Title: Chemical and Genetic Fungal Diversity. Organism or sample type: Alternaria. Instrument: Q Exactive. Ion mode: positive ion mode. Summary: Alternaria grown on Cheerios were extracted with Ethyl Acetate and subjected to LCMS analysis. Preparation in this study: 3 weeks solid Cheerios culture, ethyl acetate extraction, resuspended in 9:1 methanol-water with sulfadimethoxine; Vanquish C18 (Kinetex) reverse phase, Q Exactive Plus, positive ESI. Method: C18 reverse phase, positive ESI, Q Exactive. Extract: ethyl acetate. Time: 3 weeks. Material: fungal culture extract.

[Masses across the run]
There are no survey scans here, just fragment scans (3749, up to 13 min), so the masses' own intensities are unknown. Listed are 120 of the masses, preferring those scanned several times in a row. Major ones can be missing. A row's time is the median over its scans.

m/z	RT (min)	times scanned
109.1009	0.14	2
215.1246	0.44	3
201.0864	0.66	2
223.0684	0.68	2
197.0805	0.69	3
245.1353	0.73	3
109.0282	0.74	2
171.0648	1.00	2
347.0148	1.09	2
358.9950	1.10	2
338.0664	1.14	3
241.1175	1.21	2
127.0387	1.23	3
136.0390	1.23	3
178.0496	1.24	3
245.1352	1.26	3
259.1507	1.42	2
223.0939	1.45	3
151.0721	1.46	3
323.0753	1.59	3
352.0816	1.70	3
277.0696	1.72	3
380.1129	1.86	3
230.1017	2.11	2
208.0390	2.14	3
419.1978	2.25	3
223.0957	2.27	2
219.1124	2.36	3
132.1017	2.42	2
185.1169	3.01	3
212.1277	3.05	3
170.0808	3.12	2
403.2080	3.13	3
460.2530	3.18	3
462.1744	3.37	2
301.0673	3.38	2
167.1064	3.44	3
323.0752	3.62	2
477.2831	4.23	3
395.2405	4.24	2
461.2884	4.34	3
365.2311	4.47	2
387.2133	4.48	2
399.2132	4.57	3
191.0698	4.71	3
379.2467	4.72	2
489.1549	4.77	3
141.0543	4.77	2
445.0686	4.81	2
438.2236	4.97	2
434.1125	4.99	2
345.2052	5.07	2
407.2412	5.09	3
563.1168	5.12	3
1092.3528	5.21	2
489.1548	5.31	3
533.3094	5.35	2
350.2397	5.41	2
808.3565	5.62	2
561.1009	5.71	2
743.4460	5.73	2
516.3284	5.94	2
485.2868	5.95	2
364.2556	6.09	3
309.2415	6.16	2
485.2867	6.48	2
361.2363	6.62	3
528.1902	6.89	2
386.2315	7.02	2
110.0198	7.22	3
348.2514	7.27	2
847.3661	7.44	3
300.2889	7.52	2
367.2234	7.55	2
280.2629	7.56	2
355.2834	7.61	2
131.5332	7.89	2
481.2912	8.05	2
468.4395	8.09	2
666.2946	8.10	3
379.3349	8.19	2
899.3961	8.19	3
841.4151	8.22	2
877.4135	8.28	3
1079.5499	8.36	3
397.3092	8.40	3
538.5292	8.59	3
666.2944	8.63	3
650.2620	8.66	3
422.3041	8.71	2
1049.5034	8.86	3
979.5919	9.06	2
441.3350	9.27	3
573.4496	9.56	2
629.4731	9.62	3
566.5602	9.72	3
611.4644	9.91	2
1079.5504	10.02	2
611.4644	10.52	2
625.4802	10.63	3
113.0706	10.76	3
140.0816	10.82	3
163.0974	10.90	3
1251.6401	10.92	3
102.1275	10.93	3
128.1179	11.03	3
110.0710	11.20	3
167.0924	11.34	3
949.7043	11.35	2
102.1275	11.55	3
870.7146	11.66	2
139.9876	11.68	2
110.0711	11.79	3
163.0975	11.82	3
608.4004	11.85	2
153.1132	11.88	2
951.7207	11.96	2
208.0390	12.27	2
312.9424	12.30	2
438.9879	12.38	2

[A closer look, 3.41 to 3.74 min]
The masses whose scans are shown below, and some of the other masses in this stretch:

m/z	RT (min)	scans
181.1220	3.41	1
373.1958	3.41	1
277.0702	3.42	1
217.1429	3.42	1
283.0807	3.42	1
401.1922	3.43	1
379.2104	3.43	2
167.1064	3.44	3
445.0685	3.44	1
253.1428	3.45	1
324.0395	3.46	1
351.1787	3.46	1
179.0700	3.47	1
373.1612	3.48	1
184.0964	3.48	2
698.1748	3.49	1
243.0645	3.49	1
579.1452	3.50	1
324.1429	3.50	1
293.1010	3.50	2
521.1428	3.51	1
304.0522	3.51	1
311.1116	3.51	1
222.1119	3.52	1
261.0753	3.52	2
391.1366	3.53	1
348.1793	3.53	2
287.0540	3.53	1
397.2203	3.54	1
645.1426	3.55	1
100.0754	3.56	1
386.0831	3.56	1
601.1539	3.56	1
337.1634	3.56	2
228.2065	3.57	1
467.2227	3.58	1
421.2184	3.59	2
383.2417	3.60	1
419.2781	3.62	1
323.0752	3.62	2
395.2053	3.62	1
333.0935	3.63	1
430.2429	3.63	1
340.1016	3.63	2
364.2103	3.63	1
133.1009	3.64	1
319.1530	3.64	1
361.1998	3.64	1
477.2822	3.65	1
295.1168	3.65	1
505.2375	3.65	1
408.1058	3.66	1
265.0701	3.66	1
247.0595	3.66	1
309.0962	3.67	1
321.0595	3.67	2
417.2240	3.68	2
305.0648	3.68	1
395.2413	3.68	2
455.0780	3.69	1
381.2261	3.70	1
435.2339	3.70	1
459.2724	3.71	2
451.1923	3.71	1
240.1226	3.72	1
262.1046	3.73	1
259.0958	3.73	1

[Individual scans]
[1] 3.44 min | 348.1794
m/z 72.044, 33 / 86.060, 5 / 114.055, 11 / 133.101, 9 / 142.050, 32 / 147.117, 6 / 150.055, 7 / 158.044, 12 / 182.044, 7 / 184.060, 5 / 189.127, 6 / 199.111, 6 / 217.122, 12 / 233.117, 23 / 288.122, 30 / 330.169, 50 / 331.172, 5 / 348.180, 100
Ion C19H26NO5+, likely [M+H]+ of C19H25NO5; structure open. (p = 0.96).
Assigned peaks: 348.180 C19H26NO5+ (precursor) | 330.169 C19H24NO4+ (H2O lost) | 288.122 C16H18NO4+ (C3H8O lost) | 233.117 C14H17O3+ | 217.122 C14H17O2+ | 199.111 C14H15O+ | 189.127 C13H17O+ | 184.060 C8H10NO4+ | 182.044 C8H8NO4+ | 158.044 C6H8NO4+ | 150.055 C8H8NO2+ | 147.117 C11H15+ | 142.050 C6H8NO3+ | 133.101 C10H13+ | 114.055 C5H8NO2+ | 86.060 C4H8NO+ | 72.044 C3H6NO+

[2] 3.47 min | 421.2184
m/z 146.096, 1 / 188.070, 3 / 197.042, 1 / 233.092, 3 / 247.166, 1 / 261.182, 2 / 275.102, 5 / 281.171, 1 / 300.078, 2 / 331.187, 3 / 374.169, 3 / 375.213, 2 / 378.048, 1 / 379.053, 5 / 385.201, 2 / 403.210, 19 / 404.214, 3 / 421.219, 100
Ion C21H34NaO7+, likely [M+Na]+ of C21H34O7; structure open. (p = 0.95).
Assigned peaks: 421.219 C21H34NaO7+ (precursor) | 403.210 C21H32NaO6+ (H2O lost) | 375.213 C20H32NaO5+ (CH2O2 lost) | 331.187 C18H28NaO4+ (C3H6O3 lost) | 281.171 C14H26NaO4+ | 261.182 C15H26NaO2+ | 247.166 C14H24NaO2+ | 197.042 C7H10NaO5+

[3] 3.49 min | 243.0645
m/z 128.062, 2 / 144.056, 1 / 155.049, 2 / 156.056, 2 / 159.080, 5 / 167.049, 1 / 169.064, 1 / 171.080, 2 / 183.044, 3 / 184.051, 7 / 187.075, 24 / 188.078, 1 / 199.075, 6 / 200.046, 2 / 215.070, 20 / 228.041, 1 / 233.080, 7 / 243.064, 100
Ion formula C14H11O4+; adduct and structure open. (p = 1.00).
Assigned peaks: 243.064 C14H11O4+ (precursor) | 215.070 C13H11O3+ (CO lost) | 200.046 C12H8O3+• | 199.075 C13H11O2+ (CO2 lost) | 187.075 C12H11O2+ (C2O2 lost) | 184.051 C12H8O2+• | 183.044 C12H7O2+ (C2H4O2 lost) | 171.080 C12H11O+ (C2O3 lost) | 169.064 C12H9O+ (C2H2O3 lost) | 167.049 C12H7O+ (C2H4O3 lost) | 159.080 C11H11O+ (C3O3 lost) | 155.049 C11H7O+ (C3H4O3 lost)

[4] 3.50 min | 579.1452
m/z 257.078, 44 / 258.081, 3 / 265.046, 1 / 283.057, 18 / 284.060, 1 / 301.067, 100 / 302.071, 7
Ion formula C28H28NaO12+; adduct and structure open. (p = 0.97).
Assigned peaks: 301.067 C14H14NaO6+ | 283.057 C14H12NaO5+ | 257.078 C13H14NaO4+

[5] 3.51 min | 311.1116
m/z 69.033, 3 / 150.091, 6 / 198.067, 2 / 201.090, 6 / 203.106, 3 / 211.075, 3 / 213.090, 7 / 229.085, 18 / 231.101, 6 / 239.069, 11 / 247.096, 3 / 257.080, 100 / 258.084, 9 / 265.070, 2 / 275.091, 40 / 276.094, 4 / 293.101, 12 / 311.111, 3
Ion C15H19O7+, likely [M+H]+ of C15H18O7; structure open. (p = 1.00).
Assigned peaks: 311.111 C15H19O7+ (precursor) | 293.101 C15H17O6+ (H2O lost) | 275.091 C15H15O5+ (2 H2O lost) | 257.080 C15H13O4+ (3 H2O lost) | 239.069 C15H11O3+ | 231.101 C14H15O3+ (CH4O4 lost) | 229.085 C14H13O3+ | 213.090 C14H13O2+ | 201.090 C13H13O2+

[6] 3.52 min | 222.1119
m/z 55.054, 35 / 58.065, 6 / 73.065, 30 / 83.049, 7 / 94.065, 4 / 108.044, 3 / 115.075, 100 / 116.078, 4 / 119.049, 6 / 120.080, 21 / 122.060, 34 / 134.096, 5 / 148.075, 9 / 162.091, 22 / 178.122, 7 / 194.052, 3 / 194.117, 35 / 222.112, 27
Ion formula C12H16NO3+; adduct and structure open. (p = 0.99).
Assigned peaks: 222.112 C12H16NO3+ (precursor) | 194.117 C11H16NO2+ (CO lost) | 178.122 C11H16NO+ (CO2 lost) | 162.091 C10H12NO+ (C2H4O2 lost) | 148.075 C9H10NO+ (C3H6O2 lost) | 134.096 C9H12N+ (C3H4O3 lost) | 122.060 C7H8NO+ | 120.080 C8H10N+ | 119.049 C8H7O+ | 115.075 C6H11O2+ | 94.065 C6H8N+ | 83.049 C5H7O+ | 73.065 C4H9O+ | 58.065 C3H8N+ | 55.054 C4H7+

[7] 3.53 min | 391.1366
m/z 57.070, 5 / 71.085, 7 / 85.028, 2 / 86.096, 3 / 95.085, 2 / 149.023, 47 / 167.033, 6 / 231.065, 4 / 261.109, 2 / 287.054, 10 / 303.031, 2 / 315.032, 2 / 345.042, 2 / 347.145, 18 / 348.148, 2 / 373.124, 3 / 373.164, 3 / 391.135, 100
Ion C18H24NaO8+, likely [M+Na]+ of C18H24O8; structure open. (p = 0.94).
Assigned peaks: 391.135 C18H24NaO8+ (precursor) | 347.145 C17H24NaO6+ (CO2 lost) | 261.109 C13H18NaO4+ | 231.065 C13H11O4+ | 167.033 C8H7O4+ | 149.023 C8H5O3+ | 95.085 C7H11+ | 85.028 C4H5O2+ | 71.085 C5H11+ | 57.070 C4H9+

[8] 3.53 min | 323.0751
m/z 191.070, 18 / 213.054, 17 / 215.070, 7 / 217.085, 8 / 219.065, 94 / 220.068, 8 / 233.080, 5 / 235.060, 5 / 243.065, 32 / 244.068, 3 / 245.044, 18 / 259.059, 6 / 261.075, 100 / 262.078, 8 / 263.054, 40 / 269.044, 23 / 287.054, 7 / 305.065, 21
Ion formula C15H15O8+; adduct and structure open. (p = 1.00).
Assigned peaks: 305.065 C15H13O7+ (H2O lost) | 287.054 C15H11O6+ (2 H2O lost) | 269.044 C15H9O5+ (3 H2O lost) | 263.054 C13H11O6+ (C2H4O2 lost) | 261.075 C14H13O5+ (CH2O3 lost) | 259.059 C14H11O5+ (CH2O2 + H2O lost) | 245.044 C13H9O5+ (C2H6O3 lost) | 243.065 C14H11O4+ (CH4O4 lost) | 235.060 C12H11O5+ (C3H4O3 lost) | 233.080 C13H13O4+ (C2H2O4 lost) | 219.065 C12H11O4+ | 217.085 C13H13O3+ | 215.070 C13H11O3+ | 213.054 C13H9O3+ | 191.070 C11H11O3+

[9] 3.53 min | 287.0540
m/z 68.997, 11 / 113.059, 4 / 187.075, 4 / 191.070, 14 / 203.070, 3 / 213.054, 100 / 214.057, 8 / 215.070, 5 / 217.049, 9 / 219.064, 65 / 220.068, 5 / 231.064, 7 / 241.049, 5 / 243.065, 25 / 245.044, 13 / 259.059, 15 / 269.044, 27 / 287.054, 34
Ion formula C15H11O6+; adduct and structure open. (p = 1.00).
Assigned peaks: 287.054 C15H11O6+ (precursor) | 269.044 C15H9O5+ (H2O lost) | 259.059 C14H11O5+ (CO lost) | 245.044 C13H9O5+ (C2H2O lost) | 243.065 C14H11O4+ (CO2 lost) | 241.049 C14H9O4+ (CH2O2 lost) | 231.064 C13H11O4+ (C2O2 lost) | 217.049 C12H9O4+ (C3H2O2 lost) | 215.070 C13H11O3+ (C2O3 lost) | 213.054 C13H9O3+ (C2H2O3 lost) | 68.997 C3HO2+

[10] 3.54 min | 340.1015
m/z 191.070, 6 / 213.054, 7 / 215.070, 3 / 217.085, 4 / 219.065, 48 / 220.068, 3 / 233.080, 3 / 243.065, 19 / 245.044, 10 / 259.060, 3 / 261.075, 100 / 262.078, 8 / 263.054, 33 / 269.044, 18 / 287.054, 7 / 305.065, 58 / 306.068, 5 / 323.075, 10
Ion formula C15H18NO8+; adduct and structure open. (p = 1.00).
Assigned peaks: 323.075 C15H15O8+ (NH3 lost) | 305.065 C15H13O7+ (H2O + NH3 lost) | 287.054 C15H11O6+ (2 H2O + NH3 lost) | 269.044 C15H9O5+ | 263.054 C13H11O6+ (C2H7NO2 lost) | 261.075 C14H13O5+ (CH5NO3 lost) | 245.044 C13H9O5+ | 243.065 C14H11O4+ | 219.065 C12H11O4+ | 217.085 C13H13O3+ | 213.054 C13H9O3+ | 191.070 C11H11O3+

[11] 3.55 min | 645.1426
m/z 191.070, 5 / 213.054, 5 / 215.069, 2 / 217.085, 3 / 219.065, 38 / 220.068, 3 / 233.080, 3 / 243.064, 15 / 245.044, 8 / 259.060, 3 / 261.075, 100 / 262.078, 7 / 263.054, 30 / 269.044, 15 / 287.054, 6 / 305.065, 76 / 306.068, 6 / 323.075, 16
Ion formula C30H29O16+; adduct and structure open. (p = 0.94).
Assigned peaks: 323.075 C15H15O8+ | 305.065 C15H13O7+ | 287.054 C15H11O6+ | 269.044 C15H9O5+ | 263.054 C13H11O6+ | 261.075 C14H13O5+ | 245.044 C13H9O5+ | 243.064 C14H11O4+ | 219.065 C12H11O4+ | 213.054 C13H9O3+ | 191.070 C11H11O3+

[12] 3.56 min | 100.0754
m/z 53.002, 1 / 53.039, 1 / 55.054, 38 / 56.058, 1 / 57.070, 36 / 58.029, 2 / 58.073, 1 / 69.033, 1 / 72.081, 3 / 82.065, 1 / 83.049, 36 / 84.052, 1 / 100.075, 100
Ion formula C5H10NO+; adduct and structure open. (p = 1.00).
Assigned peaks: 100.075 C5H10NO+ (precursor) | 83.049 C5H7O+ (NH3 lost) | 72.081 C4H10N+ (CO lost) | 57.070 C4H9+ (HNCO lost) | 55.054 C4H7+ (CH3NO lost)

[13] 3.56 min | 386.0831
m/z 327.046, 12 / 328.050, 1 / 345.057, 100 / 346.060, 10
Ion formula probably C17H17NNaO8+. Another ion of the same compound would help confirm this. (p = 0.74).
Assigned peaks: 345.057 C15H14NaO8+ (C2H3N lost) | 327.046 C15H12NaO7+ (C2H5NO lost)

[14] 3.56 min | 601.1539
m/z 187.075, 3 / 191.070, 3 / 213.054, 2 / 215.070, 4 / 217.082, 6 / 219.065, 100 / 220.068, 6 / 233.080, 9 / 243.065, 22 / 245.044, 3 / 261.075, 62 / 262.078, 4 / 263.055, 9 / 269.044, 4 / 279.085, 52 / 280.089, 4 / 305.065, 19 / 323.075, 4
Ion formula probably C29H29O14+. (p = 0.80).
Assigned peaks: 305.065 C15H13O7+ | 279.085 C14H15O6+ | 269.044 C15H9O5+ | 263.055 C13H11O6+ | 261.075 C14H13O5+ | 243.065 C14H11O4+ | 233.080 C13H13O4+ | 219.065 C12H11O4+

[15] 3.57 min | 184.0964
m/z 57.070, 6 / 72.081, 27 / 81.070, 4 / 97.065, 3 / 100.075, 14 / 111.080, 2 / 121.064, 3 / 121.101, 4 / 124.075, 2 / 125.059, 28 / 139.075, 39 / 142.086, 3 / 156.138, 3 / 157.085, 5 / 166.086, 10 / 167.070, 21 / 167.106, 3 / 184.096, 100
Ion C9H14NO3+, likely [M+H]+ of C9H13NO3; structure open. (p = 0.86).
Ranked candidates for C9H13NO3 [M+H]+: 3-Aipta, CC(=O)C1=C(O)C(C(C)C)NC1=O (25%) | 5-ethyl-3-(1-hydroxyethylidene)piperidine-2,4-dione, CCC1CNC(=O)C(=C(C)O)C1=O (9%) | something else (66%)
Assigned peaks: 184.096 C9H14NO3+ (precursor) | 167.070 C9H11O3+ (NH3 lost) | 166.086 C9H12NO2+ (H2O lost) | 157.085 C8H13O3+ (HCN lost) | 142.086 C7H12NO2+ (C2H2O lost) | 139.075 C8H11O2+ (CH3NO lost) | 125.059 C7H9O2+ (C2H5NO lost) | 124.075 C7H10NO+ (C2H4O2 lost) | 121.064 C8H9O+ (CH5NO2 lost) | 111.080 C7H11O+ (C2H3NO2 lost) | 100.075 C5H10NO+ (C4H4O2 lost) | 97.065 C6H9O+ (C3H5NO2 lost) | 81.070 C6H9+ | 72.081 C4H10N+ | 57.070 C4H9+

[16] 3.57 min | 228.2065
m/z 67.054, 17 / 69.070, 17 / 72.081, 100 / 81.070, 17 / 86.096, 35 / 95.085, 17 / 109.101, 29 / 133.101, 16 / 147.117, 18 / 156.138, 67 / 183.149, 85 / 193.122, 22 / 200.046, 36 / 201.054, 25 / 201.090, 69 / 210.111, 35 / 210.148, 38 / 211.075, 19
Ion formula C12H26N3O+; adduct and structure open. A better scan would help confirm this. (p = 0.94).
Assigned peaks: 183.149 C10H19N2O+ (C2H7N lost) | 156.138 C9H18NO+ (C3H8N2 lost) | 109.101 C8H13+ | 95.085 C7H11+ | 86.096 C5H12N+ | 81.070 C6H9+ | 72.081 C4H10N+ | 69.070 C5H9+ | 67.054 C5H7+

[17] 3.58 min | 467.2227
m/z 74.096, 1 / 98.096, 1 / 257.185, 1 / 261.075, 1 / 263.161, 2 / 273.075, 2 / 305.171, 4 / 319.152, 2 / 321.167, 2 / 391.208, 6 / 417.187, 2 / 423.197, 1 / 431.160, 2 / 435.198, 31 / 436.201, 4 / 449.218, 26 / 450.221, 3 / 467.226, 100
Ion C22H36NaO9+, likely [M+Na]+ of C22H36O9; structure open. (p = 0.95).
Assigned peaks: 467.226 C22H36NaO9+ (precursor) | 435.198 C21H32NaO8+ (CH4O lost) | 391.208 C20H32NaO6+ (C2H4O3 lost) | 321.167 C16H26NaO5+ | 319.152 C16H24NaO5+ | 305.171 C16H26NaO4+ | 263.161 C14H24NaO3+

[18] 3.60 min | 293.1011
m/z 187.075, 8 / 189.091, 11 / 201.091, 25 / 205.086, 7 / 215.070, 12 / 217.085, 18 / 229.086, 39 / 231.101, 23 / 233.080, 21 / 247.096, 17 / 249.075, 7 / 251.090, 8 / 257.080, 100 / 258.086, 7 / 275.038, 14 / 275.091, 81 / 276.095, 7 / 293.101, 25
Tentative: Altenuene (C15H16O6, [M+H]+), COc1cc(O)c2c(c1)C1=CC(O)C(O)CC1(C)OC2=O, or a close isomer.
Assigned peaks: 293.101 C15H17O6+ (precursor) | 275.091 C15H15O5+ (H2O lost) | 257.080 C15H13O4+ (2 H2O lost) | 247.096 C14H15O4+ (CH2O2 lost) | 231.101 C14H15O3+ (CH2O3 lost) | 229.086 C14H13O3+ (CH2O2 + H2O lost)

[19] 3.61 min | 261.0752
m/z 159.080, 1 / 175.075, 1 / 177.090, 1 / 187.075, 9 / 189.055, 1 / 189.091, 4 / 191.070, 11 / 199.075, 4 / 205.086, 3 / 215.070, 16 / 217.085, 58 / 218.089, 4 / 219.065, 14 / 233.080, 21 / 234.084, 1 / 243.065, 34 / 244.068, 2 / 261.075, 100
Ion formula C14H13O5+; adduct and structure open. (p = 1.00).
Assigned peaks: 261.075 C14H13O5+ (precursor) | 243.065 C14H11O4+ (H2O lost) | 233.080 C13H13O4+ (CO lost) | 219.065 C12H11O4+ (C2H2O lost) | 217.085 C13H13O3+ (CO2 lost) | 215.070 C13H11O3+ (CH2O2 lost) | 205.086 C12H13O3+ (C2O2 lost) | 199.075 C13H11O2+ (CH2O3 lost) | 191.070 C11H11O3+ (C3H2O2 lost) | 189.091 C12H13O2+ (C2O3 lost) | 187.075 C12H11O2+ (C2H2O3 lost)

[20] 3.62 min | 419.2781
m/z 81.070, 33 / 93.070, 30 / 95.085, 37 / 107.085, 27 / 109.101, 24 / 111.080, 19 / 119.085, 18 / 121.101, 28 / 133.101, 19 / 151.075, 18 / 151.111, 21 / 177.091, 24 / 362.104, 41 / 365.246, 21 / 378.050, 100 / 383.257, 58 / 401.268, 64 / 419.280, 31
Ion formula C25H39O5+; adduct and structure open. (p = 0.99).
Assigned peaks: 419.280 C25H39O5+ (precursor) | 401.268 C25H37O4+ (H2O lost) | 383.257 C25H35O3+ (2 H2O lost) | 365.246 C25H33O2+ (3 H2O lost) | 177.091 C11H13O2+ | 151.111 C10H15O+ | 151.075 C9H11O2+ | 133.101 C10H13+ | 119.085 C9H11+ | 111.080 C7H11O+ | 109.101 C8H13+ | 107.085 C8H11+ | 95.085 C7H11+ | 93.070 C7H9+ | 81.070 C6H9+

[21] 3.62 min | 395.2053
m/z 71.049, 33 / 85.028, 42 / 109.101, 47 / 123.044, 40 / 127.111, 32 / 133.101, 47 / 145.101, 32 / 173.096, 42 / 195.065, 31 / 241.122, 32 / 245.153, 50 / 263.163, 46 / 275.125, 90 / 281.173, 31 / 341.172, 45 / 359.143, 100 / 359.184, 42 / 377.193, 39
Ion formula probably C21H31O7+. (p = 0.82).
Assigned peaks: 359.184 C21H27O5+ (2 H2O lost) | 281.173 C16H25O4+ | 263.163 C16H23O3+ | 245.153 C16H21O2+ | 195.065 C10H11O4+ | 173.096 C12H13O+ | 145.101 C11H13+ | 133.101 C10H13+ | 127.111 C8H15O+ | 123.044 C7H7O2+ | 109.101 C8H13+ | 85.028 C4H5O2+ | 71.049 C4H7O+

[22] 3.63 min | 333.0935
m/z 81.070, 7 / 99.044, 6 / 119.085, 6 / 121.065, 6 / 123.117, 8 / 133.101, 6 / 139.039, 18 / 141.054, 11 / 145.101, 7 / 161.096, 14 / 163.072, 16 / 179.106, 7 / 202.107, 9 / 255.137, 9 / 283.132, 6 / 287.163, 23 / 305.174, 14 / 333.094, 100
Ion formula probably C15H18NaO7+. (p = 0.65).
Ranked candidates for C15H18O7 [M+Na]+: Mellitoxin, C=C(C)C1(O)C2OC(=O)C1C1(O)C3OC3C3(CO3)C1(C)C2O (18%) | something else (82%)
Assigned peaks: 333.094 C15H18NaO7+ (precursor) | 179.106 C11H15O2+ | 163.072 C8H12NaO2+ | 161.096 C11H13O+ | 145.101 C11H13+ | 141.054 C7H9O3+ | 139.039 C7H7O3+ | 133.101 C10H13+ | 123.117 C9H15+ | 121.065 C8H9O+ | 119.085 C9H11+ | 99.044 C5H7O2+ | 81.070 C6H9+

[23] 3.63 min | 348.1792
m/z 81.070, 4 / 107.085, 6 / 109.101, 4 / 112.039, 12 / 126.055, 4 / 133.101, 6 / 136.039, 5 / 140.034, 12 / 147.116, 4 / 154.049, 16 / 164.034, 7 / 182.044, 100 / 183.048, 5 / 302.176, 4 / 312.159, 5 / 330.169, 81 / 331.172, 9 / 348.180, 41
Ion C19H26NO5+, likely [M+H]+ of C19H25NO5; structure open. (p = 0.98).
Assigned peaks: 348.180 C19H26NO5+ (precursor) | 330.169 C19H24NO4+ (H2O lost) | 312.159 C19H22NO3+ (2 H2O lost) | 182.044 C8H8NO4+ | 164.034 C8H6NO3+ | 154.049 C7H8NO3+ | 140.034 C6H6NO3+ | 136.039 C7H6NO2+ | 133.101 C10H13+ | 112.039 C5H6NO2+ | 109.101 C8H13+ | 107.085 C8H11+ | 81.070 C6H9+

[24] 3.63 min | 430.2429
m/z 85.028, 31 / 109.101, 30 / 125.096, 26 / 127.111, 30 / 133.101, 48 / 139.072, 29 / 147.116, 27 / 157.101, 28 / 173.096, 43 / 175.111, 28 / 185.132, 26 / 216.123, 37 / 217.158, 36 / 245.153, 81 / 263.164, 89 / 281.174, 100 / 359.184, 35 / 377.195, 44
[M+H]+ of C21H35NO8; best candidate, uncertain: COC(=O)CCC(=O)OCCN1C(C)(C)CC(OC(=O)CCC(=O)OC)CC1(C)C. A better scan would help confirm this. (p = 0.65).
Ranked candidates for C21H35NO8 [M+H]+: COC(=O)CCC(=O)OCCN1C(C)(C)CC(OC(=O)CCC(=O)OC)CC1(C)C (65%) | something else (35%)
Assigned peaks: 377.195 C21H29O6+ (2 H2O + NH3 lost) | 359.184 C21H27O5+ | 281.174 C16H25O4+ | 263.164 C16H23O3+ | 217.158 C15H21O+ | 216.123 C10H18NO4+ | 185.132 C14H17+ | 175.111 C12H15O+ | 173.096 C12H13O+ | 157.101 C12H13+ | 147.116 C11H15+ | 133.101 C10H13+ | 127.111 C8H15O+ | 125.096 C8H13O+ | 109.101 C8H13+ | 85.028 C4H5O2+

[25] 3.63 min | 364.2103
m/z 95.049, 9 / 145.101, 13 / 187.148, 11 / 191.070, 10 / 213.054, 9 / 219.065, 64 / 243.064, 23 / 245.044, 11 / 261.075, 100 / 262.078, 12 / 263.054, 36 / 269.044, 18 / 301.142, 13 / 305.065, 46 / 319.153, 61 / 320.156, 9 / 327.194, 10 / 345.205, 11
Ion C20H30NO5+, likely [M+NH4]+ of C20H26O5; structure open. Much of the strong signal is not assigned to this ion.

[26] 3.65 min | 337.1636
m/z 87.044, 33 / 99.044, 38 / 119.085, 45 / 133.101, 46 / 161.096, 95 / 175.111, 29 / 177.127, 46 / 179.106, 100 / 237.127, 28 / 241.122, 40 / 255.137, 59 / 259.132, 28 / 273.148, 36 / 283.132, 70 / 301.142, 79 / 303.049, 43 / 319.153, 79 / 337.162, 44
Ion formula C18H25O6+; adduct and structure open. (p = 0.97).
Assigned peaks: 337.162 C18H25O6+ (precursor) | 319.153 C18H23O5+ (H2O lost) | 301.142 C18H21O4+ (2 H2O lost) | 283.132 C18H19O3+ (3 H2O lost) | 273.148 C17H21O3+ (CH2O2 + H2O lost) | 259.132 C16H19O3+ (C2H6O3 lost) | 255.137 C17H19O2+ | 241.122 C16H17O2+ | 237.127 C17H17O+ | 179.106 C11H15O2+ | 177.127 C12H17O+ | 175.111 C12H15O+ | 161.096 C11H13O+ | 133.101 C10H13+ | 119.085 C9H11+ | 99.044 C5H7O2+ | 87.044 C4H7O2+

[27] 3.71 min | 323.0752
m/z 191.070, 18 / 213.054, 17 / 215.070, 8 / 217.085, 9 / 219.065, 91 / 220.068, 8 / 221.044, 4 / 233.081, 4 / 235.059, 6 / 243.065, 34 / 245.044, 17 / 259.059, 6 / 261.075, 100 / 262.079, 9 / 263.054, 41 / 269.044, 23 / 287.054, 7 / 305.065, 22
Ion C15H15O8+, likely [M+H]+ of C15H14O8; structure open. (p = 0.99).
Ranked candidates for C15H14O8 [M+H]+: COc1cc(O)c(C(=O)O)c(C2=CC(=O)OC2(C)CC(=O)O)c1 (32%) | COc1cc(O)c2c(c1)C1(CC(=O)O)OC(=O)CC1(C)OC2=O (8%) | COc1cc(O)c2c(c1)C(=CC(=O)O)C(C)(CC(=O)O)OC2=O (6%) | something else (54%)
Assigned peaks: 305.065 C15H13O7+ (H2O lost) | 287.054 C15H11O6+ (2 H2O lost) | 269.044 C15H9O5+ (3 H2O lost) | 263.054 C13H11O6+ (C2H4O2 lost) | 261.075 C14H13O5+ (CH2O3 lost) | 259.059 C14H11O5+ (CH2O2 + H2O lost) | 245.044 C13H9O5+ (C2H6O3 lost) | 243.065 C14H11O4+ (CH4O4 lost) | 235.059 C12H11O5+ (C3H4O3 lost) | 233.081 C13H13O4+ (C2H2O4 lost) | 219.065 C12H11O4+ | 217.085 C13H13O3+ | 215.070 C13H11O3+ | 213.054 C13H9O3+ | 191.070 C11H11O3+

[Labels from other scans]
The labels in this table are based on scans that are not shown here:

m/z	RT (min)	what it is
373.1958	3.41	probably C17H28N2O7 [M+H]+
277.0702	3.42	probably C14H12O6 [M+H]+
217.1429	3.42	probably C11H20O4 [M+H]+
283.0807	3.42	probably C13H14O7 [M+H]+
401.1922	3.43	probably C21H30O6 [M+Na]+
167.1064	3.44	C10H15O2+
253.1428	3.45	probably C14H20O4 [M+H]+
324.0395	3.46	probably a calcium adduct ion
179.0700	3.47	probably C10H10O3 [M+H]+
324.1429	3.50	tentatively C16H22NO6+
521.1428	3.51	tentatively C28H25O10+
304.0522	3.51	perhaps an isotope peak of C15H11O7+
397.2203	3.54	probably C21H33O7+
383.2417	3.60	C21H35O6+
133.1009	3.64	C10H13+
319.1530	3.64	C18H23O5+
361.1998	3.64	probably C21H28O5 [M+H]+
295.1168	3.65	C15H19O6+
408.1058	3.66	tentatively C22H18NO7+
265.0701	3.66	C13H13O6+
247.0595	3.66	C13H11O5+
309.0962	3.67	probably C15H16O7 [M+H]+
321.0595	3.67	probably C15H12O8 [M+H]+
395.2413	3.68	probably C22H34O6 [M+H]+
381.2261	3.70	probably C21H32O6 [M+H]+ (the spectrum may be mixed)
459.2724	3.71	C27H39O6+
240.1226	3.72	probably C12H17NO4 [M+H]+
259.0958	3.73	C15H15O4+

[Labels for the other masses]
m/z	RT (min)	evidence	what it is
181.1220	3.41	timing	probably [M+H-2H2O]+ of the molecule that gives 217.1429 (C11H20O4)
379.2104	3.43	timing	probably [M+H]+ of the molecule that gives 401.1922 (C21H30O6)
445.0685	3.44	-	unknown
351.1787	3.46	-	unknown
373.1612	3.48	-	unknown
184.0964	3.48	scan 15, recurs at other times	probably C9H13NO3 [M+H]+ (perhaps background, or a peak's tail)
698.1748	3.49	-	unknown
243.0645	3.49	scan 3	C14H11O4+
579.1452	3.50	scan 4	C28H28NaO12+
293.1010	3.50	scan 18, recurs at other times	tentatively Altenuene or an isomer, C15H16O6 [M+H]+ (perhaps background, or a peak's tail)
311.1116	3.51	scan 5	probably C15H18O7 [M+H]+
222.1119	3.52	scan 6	C12H16NO3+
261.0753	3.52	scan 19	C14H13O5+
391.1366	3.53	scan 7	probably C18H24O8 [M+Na]+
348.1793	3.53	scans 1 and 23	probably C19H25NO5 [M+H]+
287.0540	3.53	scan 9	C15H11O6+
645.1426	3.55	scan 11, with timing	probably [2M+H]+ of the molecule that gives 323.0752 (C15H14O8)
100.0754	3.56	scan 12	C5H10NO+
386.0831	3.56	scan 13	tentatively C17H17NNaO8+
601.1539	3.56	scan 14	tentatively C29H29O14+
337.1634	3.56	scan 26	C18H25O6+
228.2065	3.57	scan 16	probably C12H26N3O+
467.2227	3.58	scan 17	probably C22H36O9 [M+Na]+
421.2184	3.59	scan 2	probably C21H34O7 [M+Na]+
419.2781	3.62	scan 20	C25H39O5+
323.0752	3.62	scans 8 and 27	probably C15H14O8 [M+H]+
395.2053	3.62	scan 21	tentatively C21H31O7+
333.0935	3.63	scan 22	tentatively C15H18NaO7+
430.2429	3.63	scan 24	tentatively COC(=O)CCC(=O)OCCN1C(C)(C)CC(OC(=O)CCC(=O)OC)CC1(C)C, C21H35NO8 [M+H]+, usually a lab contaminant
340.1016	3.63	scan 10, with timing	probably [M+NH4]+ of the molecule that gives 323.0752 (C15H14O8)
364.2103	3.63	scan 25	probably C20H26O5 [M+NH4]+ (the spectrum may be mixed)
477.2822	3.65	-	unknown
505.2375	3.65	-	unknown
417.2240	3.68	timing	probably [M+Na]+ of the molecule that gives 395.2413 (C22H34O6)
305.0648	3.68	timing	probably [M+H-H2O]+ of the molecule that gives 323.0752 (C15H14O8)
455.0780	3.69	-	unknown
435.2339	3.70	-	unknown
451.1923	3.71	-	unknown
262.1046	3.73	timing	probably [M+Na]+ of the molecule that gives 240.1226 (C12H17NO4)

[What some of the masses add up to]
- At 3.42 min, 2 masses probably come from one molecule, C11H20O4: 217.1429 [M+H]+ and 181.1220 [M+H-2H2O]+.
- At 3.43 min, 2 masses probably come from one molecule, C21H30O6: 401.1922 [M+Na]+ and 379.2104 [M+H]+.
- At 3.62 min, 4 masses probably come from one molecule, C15H14O8: 323.0752 [M+H]+, 340.1016 [M+NH4]+, 305.0648 [M+H-H2O]+ and 645.1426 [2M+H]+.
- At 3.68 min, 2 masses probably come from one molecule, C22H34O6: 395.2413 [M+H]+ and 417.2240 [M+Na]+.
- At 3.72 min, 2 masses probably come from one molecule, C12H17NO4: 240.1226 [M+H]+ and 262.1046 [M+Na]+.